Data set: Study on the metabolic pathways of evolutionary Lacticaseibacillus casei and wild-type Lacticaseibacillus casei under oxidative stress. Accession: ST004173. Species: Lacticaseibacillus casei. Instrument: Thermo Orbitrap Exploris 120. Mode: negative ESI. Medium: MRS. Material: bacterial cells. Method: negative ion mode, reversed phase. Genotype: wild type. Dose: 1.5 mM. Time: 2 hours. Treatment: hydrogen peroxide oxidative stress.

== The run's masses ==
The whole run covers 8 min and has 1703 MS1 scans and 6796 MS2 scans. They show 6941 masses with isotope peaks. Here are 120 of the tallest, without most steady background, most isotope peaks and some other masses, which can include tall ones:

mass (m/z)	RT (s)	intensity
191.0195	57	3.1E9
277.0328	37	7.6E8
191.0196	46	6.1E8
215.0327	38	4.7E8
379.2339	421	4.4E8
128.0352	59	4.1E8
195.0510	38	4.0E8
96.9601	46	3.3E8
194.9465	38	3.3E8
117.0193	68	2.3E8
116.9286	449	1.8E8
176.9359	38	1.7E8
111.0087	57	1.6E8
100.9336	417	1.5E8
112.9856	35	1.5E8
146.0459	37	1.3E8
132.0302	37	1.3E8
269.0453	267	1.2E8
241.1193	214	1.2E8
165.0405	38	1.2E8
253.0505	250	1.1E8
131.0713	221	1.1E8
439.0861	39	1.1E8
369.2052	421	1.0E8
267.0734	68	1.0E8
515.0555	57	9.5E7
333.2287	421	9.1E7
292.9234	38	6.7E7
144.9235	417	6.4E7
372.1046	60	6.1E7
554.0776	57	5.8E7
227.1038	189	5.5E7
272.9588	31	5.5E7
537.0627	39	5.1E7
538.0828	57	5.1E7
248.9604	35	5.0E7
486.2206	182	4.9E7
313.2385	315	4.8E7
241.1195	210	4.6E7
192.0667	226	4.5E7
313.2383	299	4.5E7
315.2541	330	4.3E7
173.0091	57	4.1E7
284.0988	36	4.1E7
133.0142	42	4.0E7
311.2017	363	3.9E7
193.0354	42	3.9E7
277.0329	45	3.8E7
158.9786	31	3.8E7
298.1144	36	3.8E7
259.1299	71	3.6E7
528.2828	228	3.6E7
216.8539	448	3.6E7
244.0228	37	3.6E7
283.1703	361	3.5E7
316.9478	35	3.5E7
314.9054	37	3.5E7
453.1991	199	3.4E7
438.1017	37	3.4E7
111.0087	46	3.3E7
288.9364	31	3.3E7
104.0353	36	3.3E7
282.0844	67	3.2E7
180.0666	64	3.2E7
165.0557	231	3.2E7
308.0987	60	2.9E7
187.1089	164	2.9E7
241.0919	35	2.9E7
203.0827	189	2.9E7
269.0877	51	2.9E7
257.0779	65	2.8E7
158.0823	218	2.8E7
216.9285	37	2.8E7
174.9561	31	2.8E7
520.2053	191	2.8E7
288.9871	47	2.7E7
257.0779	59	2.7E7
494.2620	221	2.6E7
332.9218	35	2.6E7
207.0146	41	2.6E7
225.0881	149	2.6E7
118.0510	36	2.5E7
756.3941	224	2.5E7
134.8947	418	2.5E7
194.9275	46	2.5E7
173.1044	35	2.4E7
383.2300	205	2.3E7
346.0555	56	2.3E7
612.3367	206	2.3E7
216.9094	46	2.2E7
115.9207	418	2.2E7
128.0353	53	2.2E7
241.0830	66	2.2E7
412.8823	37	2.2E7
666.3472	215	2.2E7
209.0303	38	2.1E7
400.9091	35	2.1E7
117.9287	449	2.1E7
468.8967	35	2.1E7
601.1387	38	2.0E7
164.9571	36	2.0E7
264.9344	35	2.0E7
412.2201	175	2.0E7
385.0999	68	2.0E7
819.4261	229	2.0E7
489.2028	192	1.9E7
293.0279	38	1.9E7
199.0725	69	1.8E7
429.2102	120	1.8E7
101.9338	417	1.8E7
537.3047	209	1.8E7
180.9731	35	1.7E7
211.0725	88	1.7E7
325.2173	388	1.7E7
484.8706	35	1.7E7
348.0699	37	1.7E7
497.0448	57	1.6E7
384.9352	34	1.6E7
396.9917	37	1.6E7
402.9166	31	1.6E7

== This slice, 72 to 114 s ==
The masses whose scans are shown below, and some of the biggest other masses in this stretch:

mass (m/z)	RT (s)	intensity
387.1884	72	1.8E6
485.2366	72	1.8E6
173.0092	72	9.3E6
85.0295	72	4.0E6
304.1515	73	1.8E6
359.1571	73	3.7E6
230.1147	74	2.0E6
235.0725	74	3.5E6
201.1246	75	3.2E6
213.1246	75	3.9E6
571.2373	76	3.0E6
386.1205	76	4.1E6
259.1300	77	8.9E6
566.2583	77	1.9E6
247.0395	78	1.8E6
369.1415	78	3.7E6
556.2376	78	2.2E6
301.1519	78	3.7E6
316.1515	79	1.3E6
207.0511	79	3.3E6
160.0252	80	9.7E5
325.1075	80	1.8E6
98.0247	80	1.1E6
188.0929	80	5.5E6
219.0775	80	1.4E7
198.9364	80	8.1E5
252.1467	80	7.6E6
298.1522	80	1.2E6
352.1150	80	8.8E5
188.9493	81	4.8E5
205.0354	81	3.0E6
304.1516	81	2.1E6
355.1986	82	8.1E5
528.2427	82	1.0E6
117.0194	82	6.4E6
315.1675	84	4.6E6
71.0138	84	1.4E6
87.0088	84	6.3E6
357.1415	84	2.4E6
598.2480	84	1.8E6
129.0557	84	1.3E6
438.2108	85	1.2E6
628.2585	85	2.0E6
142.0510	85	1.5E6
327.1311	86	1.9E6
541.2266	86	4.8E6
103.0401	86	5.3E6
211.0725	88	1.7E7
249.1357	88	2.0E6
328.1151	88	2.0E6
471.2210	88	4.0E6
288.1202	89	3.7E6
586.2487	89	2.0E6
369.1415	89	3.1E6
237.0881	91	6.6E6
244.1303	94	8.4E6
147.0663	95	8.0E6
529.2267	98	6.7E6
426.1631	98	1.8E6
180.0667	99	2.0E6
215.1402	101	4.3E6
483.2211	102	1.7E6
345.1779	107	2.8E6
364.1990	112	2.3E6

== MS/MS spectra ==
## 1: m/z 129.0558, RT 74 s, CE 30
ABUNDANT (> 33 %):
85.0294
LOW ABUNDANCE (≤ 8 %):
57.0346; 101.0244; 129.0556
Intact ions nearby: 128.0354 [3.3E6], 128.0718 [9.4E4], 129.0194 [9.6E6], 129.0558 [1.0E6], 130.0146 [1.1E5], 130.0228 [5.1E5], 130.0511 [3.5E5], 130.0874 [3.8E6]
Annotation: Ion C6H9O3-, likely [M-H]- of C6H10O3; structure open. (p = 0.97).
Assigned peaks: 129.0556 C6H9O3- (precursor) | 85.0294 C4H5O2- (loss of C2H4O)
Candidates for C6H10O3 [M-H]-, with the chance of each: 4-methyl-2-oxopentanoic acid, CC(C)CC(=O)C(=O)O, p=37% | 2-Oxohexanoic acid, CCCCC(=O)C(=O)O, p=4% | none of these, p=59%

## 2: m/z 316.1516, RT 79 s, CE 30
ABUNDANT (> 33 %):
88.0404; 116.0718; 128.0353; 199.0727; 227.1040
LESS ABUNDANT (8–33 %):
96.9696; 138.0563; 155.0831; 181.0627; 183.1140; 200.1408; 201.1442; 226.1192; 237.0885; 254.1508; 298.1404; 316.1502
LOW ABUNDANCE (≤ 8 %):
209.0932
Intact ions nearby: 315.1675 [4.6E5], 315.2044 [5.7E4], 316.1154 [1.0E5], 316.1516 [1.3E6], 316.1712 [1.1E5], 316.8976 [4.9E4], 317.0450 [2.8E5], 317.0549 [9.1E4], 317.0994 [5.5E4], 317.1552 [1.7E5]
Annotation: Tentatively Val-Glu-Ala, CC(NC(=O)C(CCC(=O)O)NC(=O)C(N)C(C)C)C(=O)O or a related isomer (C13H23N3O6, [M-H]-). (p = 0.51).
Assigned peaks: 316.1502 C13H22N3O6- (precursor) | 298.1404 C13H20N3O5- (loss of H2O) | 254.1508 C12H20N3O3- (loss of CH2O3) | 237.0885 C11H13N2O4- | 227.1040 C10H15N2O4- (loss of C3H7NO2) | 226.1192 C10H16N3O3- (loss of C3H6O3) | 209.0932 C10H13N2O3- | 200.1408 C9H18N3O2- | 199.0727 C8H11N2O4- | 183.1140 C9H15N2O2- | 181.0627 C8H9N2O3- | 155.0831 C7H11N2O2- | 138.0563 C7H8NO2- | 128.0353 C5H6NO3- | 116.0718 C5H10NO2- | 88.0404 C3H6NO2-
Candidates for C13H23N3O6 [M-H]-, with the chance of each: Val-Glu-Ala, CC(NC(=O)C(CCC(=O)O)NC(=O)C(N)C(C)C)C(=O)O, p=37% | none of these, p=63%

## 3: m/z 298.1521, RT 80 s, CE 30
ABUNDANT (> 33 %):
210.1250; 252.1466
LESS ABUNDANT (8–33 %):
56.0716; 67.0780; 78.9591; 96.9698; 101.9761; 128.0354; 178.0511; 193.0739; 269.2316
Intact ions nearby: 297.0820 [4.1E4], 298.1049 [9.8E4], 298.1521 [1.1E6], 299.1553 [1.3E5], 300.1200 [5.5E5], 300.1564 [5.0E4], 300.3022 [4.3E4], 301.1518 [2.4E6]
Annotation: The ion is C12H20N5O4-. (p = 0.99).
Assigned peaks: 252.1466 C11H18N5O2- (loss of CH2O2) | 210.1250 C10H16N3O2- (loss of C2H4N2O2) | 193.0739 C8H9N4O2- | 178.0511 C9H8NO3- | 128.0354 C5H6NO3-

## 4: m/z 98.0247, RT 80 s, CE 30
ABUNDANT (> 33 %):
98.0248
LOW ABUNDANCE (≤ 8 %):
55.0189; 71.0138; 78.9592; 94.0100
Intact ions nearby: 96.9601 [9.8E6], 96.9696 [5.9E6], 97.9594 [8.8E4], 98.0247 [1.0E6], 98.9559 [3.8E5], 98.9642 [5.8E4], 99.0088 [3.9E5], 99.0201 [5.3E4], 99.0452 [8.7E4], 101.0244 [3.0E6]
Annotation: Ion C4H4NO2-, likely [M-H]- of C4H5NO2; structure open. (p = 0.92).
Assigned peaks: 98.0248 C4H4NO2- (precursor) | 71.0138 C3H3O2- (loss of HCN) | 55.0189 C3H3O- (loss of HNCO)
Candidates for C4H5NO2 [M-H]-, with the chance of each: Succinimide, O=C1CCC(=O)N1, p=18% | Hymexazol, Cc1cc(O)no1, p=4% | 1,2-oxazol-4-ylmethanol, OCc1cnoc1, p=3% | none of these, p=75%

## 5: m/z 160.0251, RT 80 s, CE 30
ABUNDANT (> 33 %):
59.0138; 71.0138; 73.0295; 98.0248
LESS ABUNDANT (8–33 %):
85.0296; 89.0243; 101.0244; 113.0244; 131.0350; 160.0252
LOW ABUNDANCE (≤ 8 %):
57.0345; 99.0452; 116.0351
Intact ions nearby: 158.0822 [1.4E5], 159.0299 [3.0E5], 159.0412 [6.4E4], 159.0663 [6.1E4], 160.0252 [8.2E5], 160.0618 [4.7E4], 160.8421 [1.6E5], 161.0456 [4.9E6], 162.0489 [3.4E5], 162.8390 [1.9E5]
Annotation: The ion is C5H6NO5-. (p = 0.99).
Assigned peaks: 160.0252 C5H6NO5- (precursor) | 116.0351 C4H6NO3- (loss of CO2) | 101.0244 C4H5O3- (loss of CHNO2) | 98.0248 C4H4NO2- (loss of CH2O3) | 89.0243 C3H5O3- (loss of C2HNO2) | 85.0296 C4H5O2- (loss of CHNO3) | 73.0295 C3H5O2- (loss of C2HNO3) | 71.0138 C3H3O2- (loss of C2H3NO3) | 59.0138 C2H3O2- | 57.0345 C3H5O-

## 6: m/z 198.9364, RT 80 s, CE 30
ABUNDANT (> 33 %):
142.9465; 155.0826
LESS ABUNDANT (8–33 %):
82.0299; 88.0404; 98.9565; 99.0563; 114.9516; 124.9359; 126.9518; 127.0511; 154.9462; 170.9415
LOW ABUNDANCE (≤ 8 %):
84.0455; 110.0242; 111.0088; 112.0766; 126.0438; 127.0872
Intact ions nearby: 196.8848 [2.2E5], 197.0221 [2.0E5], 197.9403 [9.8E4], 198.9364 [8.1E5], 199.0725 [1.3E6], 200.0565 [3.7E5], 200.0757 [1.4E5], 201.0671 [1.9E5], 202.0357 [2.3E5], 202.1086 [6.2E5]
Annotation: Likely inorganic or metal-containing ion. A better scan would help confirm this. (p = 0.78) The spectrum may be mixed.

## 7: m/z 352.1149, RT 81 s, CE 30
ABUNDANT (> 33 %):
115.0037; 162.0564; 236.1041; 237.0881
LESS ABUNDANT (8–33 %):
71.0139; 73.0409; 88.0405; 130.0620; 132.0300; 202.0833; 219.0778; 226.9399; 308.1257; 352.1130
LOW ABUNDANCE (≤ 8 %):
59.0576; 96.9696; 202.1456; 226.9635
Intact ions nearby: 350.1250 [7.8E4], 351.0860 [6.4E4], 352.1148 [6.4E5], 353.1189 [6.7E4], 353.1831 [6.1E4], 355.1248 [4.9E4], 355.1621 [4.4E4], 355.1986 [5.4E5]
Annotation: Tentatively Gly-Tyr-Asp, NCC(=O)NC(Cc1ccc(O)cc1)C(=O)NC(CC(=O)O)C(=O)O or a related isomer (C15H19N3O7, [M-H]-). (p = 0.60). Class: Carboxylic acids and derivatives.
Assigned peaks: 352.1130 C15H18N3O7- (precursor) | 308.1257 C14H18N3O5- (loss of CO2) | 237.0881 C11H13N2O4- | 236.1041 C11H14N3O3- | 219.0778 C11H11N2O3- | 202.0833 C7H12N3O4- | 162.0564 C9H8NO2- | 132.0300 C4H6NO4- | 130.0620 C4H8N3O2- | 115.0037 C4H3O4- | 88.0405 C3H6NO2- | 73.0409 C2H5N2O- | 71.0139 C3H3O2-

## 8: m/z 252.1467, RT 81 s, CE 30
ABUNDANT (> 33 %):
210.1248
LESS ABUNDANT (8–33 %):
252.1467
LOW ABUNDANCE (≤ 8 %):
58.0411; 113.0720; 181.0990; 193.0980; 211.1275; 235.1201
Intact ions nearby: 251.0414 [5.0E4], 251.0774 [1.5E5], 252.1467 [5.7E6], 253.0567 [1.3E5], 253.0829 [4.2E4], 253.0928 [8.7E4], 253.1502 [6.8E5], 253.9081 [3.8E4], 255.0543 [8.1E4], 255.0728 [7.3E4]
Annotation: The ion is C11H18N5O2-. (p = 1.00). Class: Carboxylic acids and derivatives.
Assigned peaks: 252.1467 C11H18N5O2- (precursor) | 235.1201 C11H15N4O2- (loss of NH3) | 210.1248 C10H16N3O2- (loss of CH2N2)

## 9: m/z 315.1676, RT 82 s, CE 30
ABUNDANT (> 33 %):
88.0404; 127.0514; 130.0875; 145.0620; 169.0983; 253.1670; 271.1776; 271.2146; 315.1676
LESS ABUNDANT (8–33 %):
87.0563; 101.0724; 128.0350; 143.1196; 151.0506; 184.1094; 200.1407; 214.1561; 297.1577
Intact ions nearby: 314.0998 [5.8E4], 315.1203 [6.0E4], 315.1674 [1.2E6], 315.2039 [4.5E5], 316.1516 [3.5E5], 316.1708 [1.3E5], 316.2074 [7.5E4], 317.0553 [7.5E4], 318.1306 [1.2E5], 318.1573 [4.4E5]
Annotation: Ion C13H23N4O5-, likely [M-H]- of C13H24N4O5; structure open. (p = 0.99).
Assigned peaks: 315.1676 C13H23N4O5- (precursor) | 297.1577 C13H21N4O4- (loss of H2O) | 271.1776 C12H23N4O3- (loss of CO2) | 253.1670 C12H21N4O2- (loss of CH2O3) | 214.1561 C10H20N3O2- | 200.1407 C9H18N3O2- | 184.1094 C8H14N3O2- | 169.0983 C8H13N2O2- | 151.0506 C7H7N2O2- | 145.0620 C5H9N2O3- | 143.1196 C7H15N2O- | 130.0875 C6H12NO2- | 128.0350 C5H6NO3- | 127.0514 C5H7N2O2- | 101.0724 C4H9N2O- | 88.0404 C3H6NO2- | 87.0563 C3H7N2O-

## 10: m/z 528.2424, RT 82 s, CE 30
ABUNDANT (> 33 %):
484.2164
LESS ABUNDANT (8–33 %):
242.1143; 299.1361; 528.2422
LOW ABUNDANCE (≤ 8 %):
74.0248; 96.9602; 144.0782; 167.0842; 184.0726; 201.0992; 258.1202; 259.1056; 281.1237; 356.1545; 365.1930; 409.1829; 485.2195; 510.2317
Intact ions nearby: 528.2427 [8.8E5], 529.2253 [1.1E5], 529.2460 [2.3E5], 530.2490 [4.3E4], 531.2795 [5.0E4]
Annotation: Ion C21H34N7O9-, likely [M-H]- of C21H35N7O9; structure open. (p = 0.98). Class: Polypeptides.
Assigned peaks: 528.2422 C21H34N7O9- (precursor) | 484.2164 C19H30N7O8- (loss of C2H4O) | 299.1361 C12H19N4O5- | 242.1143 C10H16N3O4- | 144.0782 C5H10N3O2-

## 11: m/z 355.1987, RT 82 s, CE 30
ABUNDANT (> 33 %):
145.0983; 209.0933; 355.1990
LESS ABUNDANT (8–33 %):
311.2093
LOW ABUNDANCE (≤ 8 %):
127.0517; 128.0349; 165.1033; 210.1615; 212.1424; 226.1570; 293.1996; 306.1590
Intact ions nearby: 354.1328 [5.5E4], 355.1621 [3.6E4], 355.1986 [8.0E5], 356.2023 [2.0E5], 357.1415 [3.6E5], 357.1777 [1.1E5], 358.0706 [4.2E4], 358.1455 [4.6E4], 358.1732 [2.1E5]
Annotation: The ion is C16H27N4O5-. (p = 0.99). Class: Polypeptides.
Assigned peaks: 355.1990 C16H27N4O5- (precursor) | 311.2093 C15H27N4O3- (loss of CO2) | 210.1615 C11H20N3O- | 209.0933 C10H13N2O3- | 165.1033 C9H13N2O- | 145.0983 C6H13N2O2-

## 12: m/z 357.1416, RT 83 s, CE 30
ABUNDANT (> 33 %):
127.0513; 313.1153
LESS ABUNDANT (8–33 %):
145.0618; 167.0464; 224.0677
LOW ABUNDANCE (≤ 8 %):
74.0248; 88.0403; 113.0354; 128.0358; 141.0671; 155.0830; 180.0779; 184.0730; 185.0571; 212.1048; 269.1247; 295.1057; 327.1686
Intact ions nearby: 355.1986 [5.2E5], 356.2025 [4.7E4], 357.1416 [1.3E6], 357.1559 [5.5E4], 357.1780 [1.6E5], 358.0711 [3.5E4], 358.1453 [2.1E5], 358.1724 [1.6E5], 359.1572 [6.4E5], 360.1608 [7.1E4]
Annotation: Ion C14H21N4O7-, likely [M-H]- of C14H22N4O7; structure open. (p = 0.96). Class: Polypeptides.
Assigned peaks: 313.1153 C12H17N4O6- (loss of C2H4O) | 269.1247 C11H17N4O4- (loss of C3H4O3) | 224.0677 C9H10N3O4- | 184.0730 C7H10N3O3- | 180.0779 C8H10N3O2- | 167.0464 C7H7N2O3- | 145.0618 C5H9N2O3- | 128.0358 C5H6NO3- | 127.0513 C5H7N2O2- | 88.0403 C3H6NO2-
Candidates for C14H22N4O7 [M-H]-, with the chance of each: CC(NC(=O)C(NC(=O)CNC(=O)C1CCC(=O)N1)C(C)O)C(=O)O (in silico), p=14% | CC(NC(=O)CNC(=O)C(NC(=O)C1CCC(=O)N1)C(C)O)C(=O)O (in silico), p=3% | none of these, p=83%

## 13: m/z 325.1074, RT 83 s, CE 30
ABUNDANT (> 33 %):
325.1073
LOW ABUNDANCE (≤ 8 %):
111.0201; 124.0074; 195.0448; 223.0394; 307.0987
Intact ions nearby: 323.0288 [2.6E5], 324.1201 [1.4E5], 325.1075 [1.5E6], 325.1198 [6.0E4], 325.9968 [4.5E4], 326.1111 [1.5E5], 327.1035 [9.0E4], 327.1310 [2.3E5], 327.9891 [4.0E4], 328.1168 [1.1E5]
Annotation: Likely CC(C)(CO)C(O)C(=O)NCCC(=O)NCCS(=O)(=O)O (C11H22N2O7S, [M-H]-). (p = 0.79). Class: Carboxylic acids and derivatives.
Assigned peaks: 325.1073 C11H21N2O7S- (precursor) | 223.0394 C6H11N2O5S- | 195.0448 C5H11N2O4S- | 124.0074 C2H6NO3S- taurine | 111.0201 C4H3N2O2-
Candidates for C11H22N2O7S [M-H]-, with the chance of each: CC(C)(CO)C(O)C(=O)NCCC(=O)NCCS(=O)(=O)O, p=79% | none of these, p=21%

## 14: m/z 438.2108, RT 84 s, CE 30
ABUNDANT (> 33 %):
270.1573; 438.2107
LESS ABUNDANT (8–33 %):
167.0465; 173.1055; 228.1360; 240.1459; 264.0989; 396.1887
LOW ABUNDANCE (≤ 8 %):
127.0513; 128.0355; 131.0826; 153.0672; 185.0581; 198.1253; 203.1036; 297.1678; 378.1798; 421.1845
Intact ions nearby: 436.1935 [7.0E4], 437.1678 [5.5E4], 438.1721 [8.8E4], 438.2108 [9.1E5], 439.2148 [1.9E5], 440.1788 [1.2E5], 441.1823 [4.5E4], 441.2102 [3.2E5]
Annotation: Ion C18H28N7O6-, likely [M-H]- of C18H29N7O6; structure open. (p = 1.00). Class: Polypeptides.
Assigned peaks: 438.2107 C18H28N7O6- (precursor) | 421.1845 C18H25N6O6- (loss of NH3) | 396.1887 C17H26N5O6- (loss of CH2N2) | 297.1678 C12H21N6O3- | 270.1573 C11H20N5O3- | 264.0989 C12H14N3O4- | 228.1360 C10H18N3O3- | 203.1036 C8H15N2O4- | 198.1253 C9H16N3O2- | 185.0581 C8H5N6- | 167.0465 C7H7N2O3- | 153.0672 C7H9N2O2- | 131.0826 C5H11N2O2- | 128.0355 C5H6NO3- | 127.0513 C5H7N2O2-
Candidates for C18H29N7O6 [M-H]-, with the chance of each: N=C(N)NCCCC(NC(=O)C1CCCN1C(=O)CNC(=O)C1CCC(=O)N1)C(=O)O (in silico), p=19% | none of these, p=81%

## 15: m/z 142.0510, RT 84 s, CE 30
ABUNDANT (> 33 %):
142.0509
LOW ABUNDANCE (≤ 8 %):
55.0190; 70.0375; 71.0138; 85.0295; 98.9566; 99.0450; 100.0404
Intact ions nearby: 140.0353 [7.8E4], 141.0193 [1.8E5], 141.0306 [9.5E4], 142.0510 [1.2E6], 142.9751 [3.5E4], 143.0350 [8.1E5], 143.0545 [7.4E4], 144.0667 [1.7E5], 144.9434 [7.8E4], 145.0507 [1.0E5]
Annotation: Ion C6H8NO3-, likely [M-H]- of C6H9NO3; structure open. (p = 0.78).
Assigned peaks: 142.0509 C6H8NO3- (precursor) | 100.0404 C4H6NO2- (loss of C2H2O) | 99.0450 C5H7O2- (loss of HNCO) | 85.0295 C4H5O2- (loss of C2H3NO) | 71.0138 C3H3O2- (loss of C3H5NO) | 55.0190 C3H3O- (loss of C3H5NO2)
Candidates for C6H9NO3 [M-H]-, with the chance of each: 1-acetylazetidine-2-carboxylic acid, CC(=O)N1CCC1C(=O)O, p=7% | (2RS,3SR,4SR.5RS)-2,3 : 4,5-Diepoxyhexanamide, CC1OC1C1OC1C(=N)O, p=3% | none of these, p=90%

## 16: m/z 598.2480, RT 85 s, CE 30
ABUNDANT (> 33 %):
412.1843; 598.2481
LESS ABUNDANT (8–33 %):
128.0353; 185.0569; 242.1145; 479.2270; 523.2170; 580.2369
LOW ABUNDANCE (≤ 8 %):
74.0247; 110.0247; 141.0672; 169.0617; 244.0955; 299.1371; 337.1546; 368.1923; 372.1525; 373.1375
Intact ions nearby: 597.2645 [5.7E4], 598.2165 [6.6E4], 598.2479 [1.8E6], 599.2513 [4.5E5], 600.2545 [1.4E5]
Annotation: Ion C24H36N7O11-, likely [M-H]- of C24H37N7O11; structure open. (p = 0.92).
Assigned peaks: 598.2481 C24H36N7O11- (precursor) | 580.2369 C24H34N7O10- (loss of H2O) | 479.2270 C21H31N6O7- | 412.1843 C17H26N5O7- | 372.1525 C14H22N5O7- | 244.0955 C10H10N7O- | 242.1145 C10H16N3O4- | 185.0569 C7H9N2O4- | 169.0617 C7H9N2O3- | 141.0672 C6H9N2O2- | 128.0353 C5H6NO3- | 110.0247 C5H4NO2- | 74.0247 C2H4NO2-

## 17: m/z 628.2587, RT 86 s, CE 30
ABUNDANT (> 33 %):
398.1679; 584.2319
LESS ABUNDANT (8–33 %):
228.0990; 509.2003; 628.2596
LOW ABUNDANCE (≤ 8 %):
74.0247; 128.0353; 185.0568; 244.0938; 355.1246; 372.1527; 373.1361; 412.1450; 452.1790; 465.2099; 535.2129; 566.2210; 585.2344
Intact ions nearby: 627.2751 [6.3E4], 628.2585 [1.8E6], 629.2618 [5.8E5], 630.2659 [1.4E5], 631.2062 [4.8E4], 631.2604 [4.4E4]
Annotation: Ion C25H38N7O12-, likely [M-H]- of C25H39N7O12; structure open. (p = 0.88).
Assigned peaks: 628.2596 C25H38N7O12- (precursor) | 584.2319 C23H34N7O11- (loss of C2H4O) | 566.2210 C23H32N7O10- (loss of C2H6O2) | 509.2003 C21H29N6O9- | 372.1527 C14H22N5O7- | 355.1246 C13H23O11- | 228.0990 C9H14N3O4- | 185.0568 C7H9N2O4- | 128.0353 C5H6NO3-

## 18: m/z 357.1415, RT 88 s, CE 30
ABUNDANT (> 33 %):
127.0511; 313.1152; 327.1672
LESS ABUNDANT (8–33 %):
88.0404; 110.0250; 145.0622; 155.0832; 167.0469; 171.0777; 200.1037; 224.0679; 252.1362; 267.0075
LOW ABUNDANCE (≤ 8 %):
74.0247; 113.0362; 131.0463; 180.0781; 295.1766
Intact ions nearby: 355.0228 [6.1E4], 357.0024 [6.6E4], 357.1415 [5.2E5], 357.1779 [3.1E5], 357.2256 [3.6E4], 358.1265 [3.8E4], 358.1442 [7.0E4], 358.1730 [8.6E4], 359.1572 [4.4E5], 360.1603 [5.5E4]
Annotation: Ion C14H21N4O7-, likely [M-H]- of C14H22N4O7; structure open. (p = 0.94). Class: Polypeptides.
Assigned peaks: 313.1152 C12H17N4O6- (loss of C2H4O) | 252.1362 C12H18N3O3- | 224.0679 C9H10N3O4- | 200.1037 C8H14N3O3- | 180.0781 C8H10N3O2- | 171.0777 C7H11N2O3- | 167.0469 C7H7N2O3- | 155.0832 C7H11N2O2- | 145.0622 C5H9N2O3- | 131.0463 C4H7N2O3- | 127.0511 C5H7N2O2- | 113.0362 C4H5N2O2- | 110.0250 C5H4NO2- | 88.0404 C3H6NO2- | 74.0247 C2H4NO2-
Candidates for C14H22N4O7 [M-H]-, with the chance of each: CC(NC(=O)C(NC(=O)CNC(=O)C1CCC(=O)N1)C(C)O)C(=O)O (in silico), p=14% | CC(NC(=O)CNC(=O)C(NC(=O)C1CCC(=O)N1)C(C)O)C(=O)O (in silico), p=3% | none of these, p=83%

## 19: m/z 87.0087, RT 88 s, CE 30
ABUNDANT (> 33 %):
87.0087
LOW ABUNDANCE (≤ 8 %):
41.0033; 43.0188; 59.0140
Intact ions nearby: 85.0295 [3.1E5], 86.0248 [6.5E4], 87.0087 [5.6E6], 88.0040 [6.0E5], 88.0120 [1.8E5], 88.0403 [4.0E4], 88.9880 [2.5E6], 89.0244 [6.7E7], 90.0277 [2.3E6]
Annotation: The ion is C3H3O3-. (p = 1.00).
Assigned peaks: 87.0087 C3H3O3- (precursor) | 59.0140 C2H3O2- (loss of CO) | 43.0188 C2H3O- (loss of CO2) | 41.0033 C2HO- (loss of CH2O2)

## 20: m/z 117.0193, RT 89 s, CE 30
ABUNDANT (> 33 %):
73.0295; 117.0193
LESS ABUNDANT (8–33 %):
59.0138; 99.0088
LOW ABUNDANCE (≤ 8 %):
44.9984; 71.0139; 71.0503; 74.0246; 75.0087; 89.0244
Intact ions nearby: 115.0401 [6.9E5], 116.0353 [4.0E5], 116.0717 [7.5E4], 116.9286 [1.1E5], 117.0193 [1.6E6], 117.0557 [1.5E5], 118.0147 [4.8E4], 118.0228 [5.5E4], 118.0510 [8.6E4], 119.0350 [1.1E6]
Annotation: The ion is C4H5O4-. (p = 1.00).
Assigned peaks: 117.0193 C4H5O4- (precursor) | 99.0088 C4H3O3- (loss of H2O) | 75.0087 C2H3O3- (loss of C2H2O) | 73.0295 C3H5O2- (loss of CO2) | 71.0139 C3H3O2- (loss of CH2O2) | 59.0138 C2H3O2- (loss of C2H2O2)

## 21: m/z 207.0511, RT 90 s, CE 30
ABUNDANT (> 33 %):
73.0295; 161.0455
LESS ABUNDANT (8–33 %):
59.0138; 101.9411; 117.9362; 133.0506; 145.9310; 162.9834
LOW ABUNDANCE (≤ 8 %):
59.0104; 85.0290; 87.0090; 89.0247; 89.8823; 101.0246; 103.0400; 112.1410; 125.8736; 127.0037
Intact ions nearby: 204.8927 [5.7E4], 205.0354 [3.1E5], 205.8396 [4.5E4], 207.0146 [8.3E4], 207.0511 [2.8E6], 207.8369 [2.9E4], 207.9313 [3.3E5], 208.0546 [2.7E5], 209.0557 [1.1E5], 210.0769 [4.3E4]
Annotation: The ion is C7H11O7-. (p = 1.00).
Assigned peaks: 161.0455 C6H9O5- (loss of CH2O2) | 133.0506 C5H9O4- (loss of C2H2O3) | 127.0037 C5H3O4- | 103.0400 C4H7O3- | 101.0246 C4H5O3- | 89.0247 C3H5O3- | 73.0295 C3H5O2- | 59.0138 C2H3O2-

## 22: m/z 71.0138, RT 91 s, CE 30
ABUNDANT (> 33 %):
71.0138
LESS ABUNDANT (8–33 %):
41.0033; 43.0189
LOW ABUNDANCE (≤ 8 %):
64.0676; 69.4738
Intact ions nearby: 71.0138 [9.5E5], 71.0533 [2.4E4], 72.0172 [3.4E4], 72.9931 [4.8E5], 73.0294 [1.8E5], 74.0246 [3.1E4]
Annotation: The ion is C3H3O2-. (p = 0.95).
Assigned peaks: 71.0138 C3H3O2- (precursor) | 43.0189 C2H3O- (loss of CO) | 41.0033 C2HO- (loss of CH2O)
Candidates for C3H4O2 [M-H]-, with the chance of each: Acrylic acid, C=CC(=O)O, p=32% | none of these, p=68%

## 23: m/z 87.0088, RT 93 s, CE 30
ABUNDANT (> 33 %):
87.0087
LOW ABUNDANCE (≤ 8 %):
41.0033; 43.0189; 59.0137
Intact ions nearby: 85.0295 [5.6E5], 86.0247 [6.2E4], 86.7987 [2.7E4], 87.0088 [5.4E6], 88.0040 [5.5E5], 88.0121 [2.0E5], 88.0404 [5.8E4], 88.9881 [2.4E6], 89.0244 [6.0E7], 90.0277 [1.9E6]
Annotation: The ion is C3H3O3-. (p = 1.00).
Assigned peaks: 87.0087 C3H3O3- (precursor) | 59.0137 C2H3O2- (loss of CO) | 43.0189 C2H3O- (loss of CO2) | 41.0033 C2HO- (loss of CH2O2)

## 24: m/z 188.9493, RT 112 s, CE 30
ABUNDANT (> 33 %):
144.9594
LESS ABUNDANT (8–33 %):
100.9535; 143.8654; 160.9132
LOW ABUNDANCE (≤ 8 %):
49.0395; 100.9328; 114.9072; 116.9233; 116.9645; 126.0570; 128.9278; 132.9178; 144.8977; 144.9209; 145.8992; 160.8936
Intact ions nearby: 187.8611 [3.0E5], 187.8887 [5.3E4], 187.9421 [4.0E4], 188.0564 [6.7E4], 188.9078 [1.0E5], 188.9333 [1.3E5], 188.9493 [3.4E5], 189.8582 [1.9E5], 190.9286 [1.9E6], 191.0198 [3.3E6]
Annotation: Likely inorganic or metal-containing ion. (p = 0.80)

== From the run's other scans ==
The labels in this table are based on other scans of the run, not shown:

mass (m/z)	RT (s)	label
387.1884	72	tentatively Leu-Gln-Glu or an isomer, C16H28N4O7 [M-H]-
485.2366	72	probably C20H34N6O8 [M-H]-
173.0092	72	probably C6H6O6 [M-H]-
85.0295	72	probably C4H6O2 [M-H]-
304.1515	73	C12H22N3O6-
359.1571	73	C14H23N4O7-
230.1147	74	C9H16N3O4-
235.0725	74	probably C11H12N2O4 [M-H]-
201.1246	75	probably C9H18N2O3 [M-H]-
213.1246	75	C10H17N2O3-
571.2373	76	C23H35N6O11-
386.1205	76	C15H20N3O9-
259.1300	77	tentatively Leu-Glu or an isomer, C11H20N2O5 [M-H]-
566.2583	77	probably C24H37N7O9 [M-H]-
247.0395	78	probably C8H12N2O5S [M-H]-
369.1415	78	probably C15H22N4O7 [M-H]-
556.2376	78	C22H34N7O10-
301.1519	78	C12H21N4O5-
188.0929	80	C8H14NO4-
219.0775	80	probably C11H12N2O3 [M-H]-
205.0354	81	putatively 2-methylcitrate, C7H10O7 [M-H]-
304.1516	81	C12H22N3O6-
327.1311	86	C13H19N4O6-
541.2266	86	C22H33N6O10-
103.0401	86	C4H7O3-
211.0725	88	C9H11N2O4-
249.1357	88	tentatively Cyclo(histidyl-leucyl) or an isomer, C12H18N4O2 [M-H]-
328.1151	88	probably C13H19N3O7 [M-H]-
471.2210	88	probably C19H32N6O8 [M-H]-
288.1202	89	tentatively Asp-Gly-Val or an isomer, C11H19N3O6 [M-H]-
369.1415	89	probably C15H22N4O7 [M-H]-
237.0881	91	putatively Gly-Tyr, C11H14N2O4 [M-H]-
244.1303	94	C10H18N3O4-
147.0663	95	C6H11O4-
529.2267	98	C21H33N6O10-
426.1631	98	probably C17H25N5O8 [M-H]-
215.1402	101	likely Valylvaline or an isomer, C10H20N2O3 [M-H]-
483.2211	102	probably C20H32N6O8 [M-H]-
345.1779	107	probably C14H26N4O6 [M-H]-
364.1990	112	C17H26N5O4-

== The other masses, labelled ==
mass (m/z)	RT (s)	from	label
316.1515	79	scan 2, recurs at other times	tentatively Val-Glu-Ala or an isomer, C13H23N3O6 [M-H]- (perhaps background, or a peak's tail)
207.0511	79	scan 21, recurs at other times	C7H11O7- (perhaps background, or a peak's tail)
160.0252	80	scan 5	C5H6NO5-
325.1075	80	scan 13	likely CC(C)(CO)C(O)C(=O)NCCC(=O)NCCS(=O)(=O)O, C11H22N2O7S [M-H]-
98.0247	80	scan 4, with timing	C4H4NO2-, probably an in-source fragment of the molecule that gives 160.0252 (C5H6NO5-)
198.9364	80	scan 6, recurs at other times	probably an inorganic or metal-containing ion (perhaps background, or a peak's tail)
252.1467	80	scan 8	C11H18N5O2-
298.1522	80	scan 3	C12H20N5O4-
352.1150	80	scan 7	tentatively Gly-Tyr-Asp or an isomer, C15H19N3O7 [M-H]-
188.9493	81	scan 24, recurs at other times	probably an inorganic or metal-containing ion (perhaps background, or a peak's tail)
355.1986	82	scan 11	C16H27N4O5-
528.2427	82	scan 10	probably C21H35N7O9 [M-H]-
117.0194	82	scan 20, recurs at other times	C4H5O4- (perhaps background, or a peak's tail)
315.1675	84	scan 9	probably C13H24N4O5 [M-H]-
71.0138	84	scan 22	C3H3O2-
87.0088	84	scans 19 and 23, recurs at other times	C3H3O3- (perhaps background, or a peak's tail)
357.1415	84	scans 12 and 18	probably C14H22N4O7 [M-H]-
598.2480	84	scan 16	probably C24H37N7O11 [M-H]-
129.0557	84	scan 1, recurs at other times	probably C6H10O3 [M-H]- (perhaps background, or a peak's tail)
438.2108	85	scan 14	probably C18H29N7O6 [M-H]-
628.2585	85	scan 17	probably C25H39N7O12 [M-H]-
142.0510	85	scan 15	probably C6H9NO3 [M-H]-
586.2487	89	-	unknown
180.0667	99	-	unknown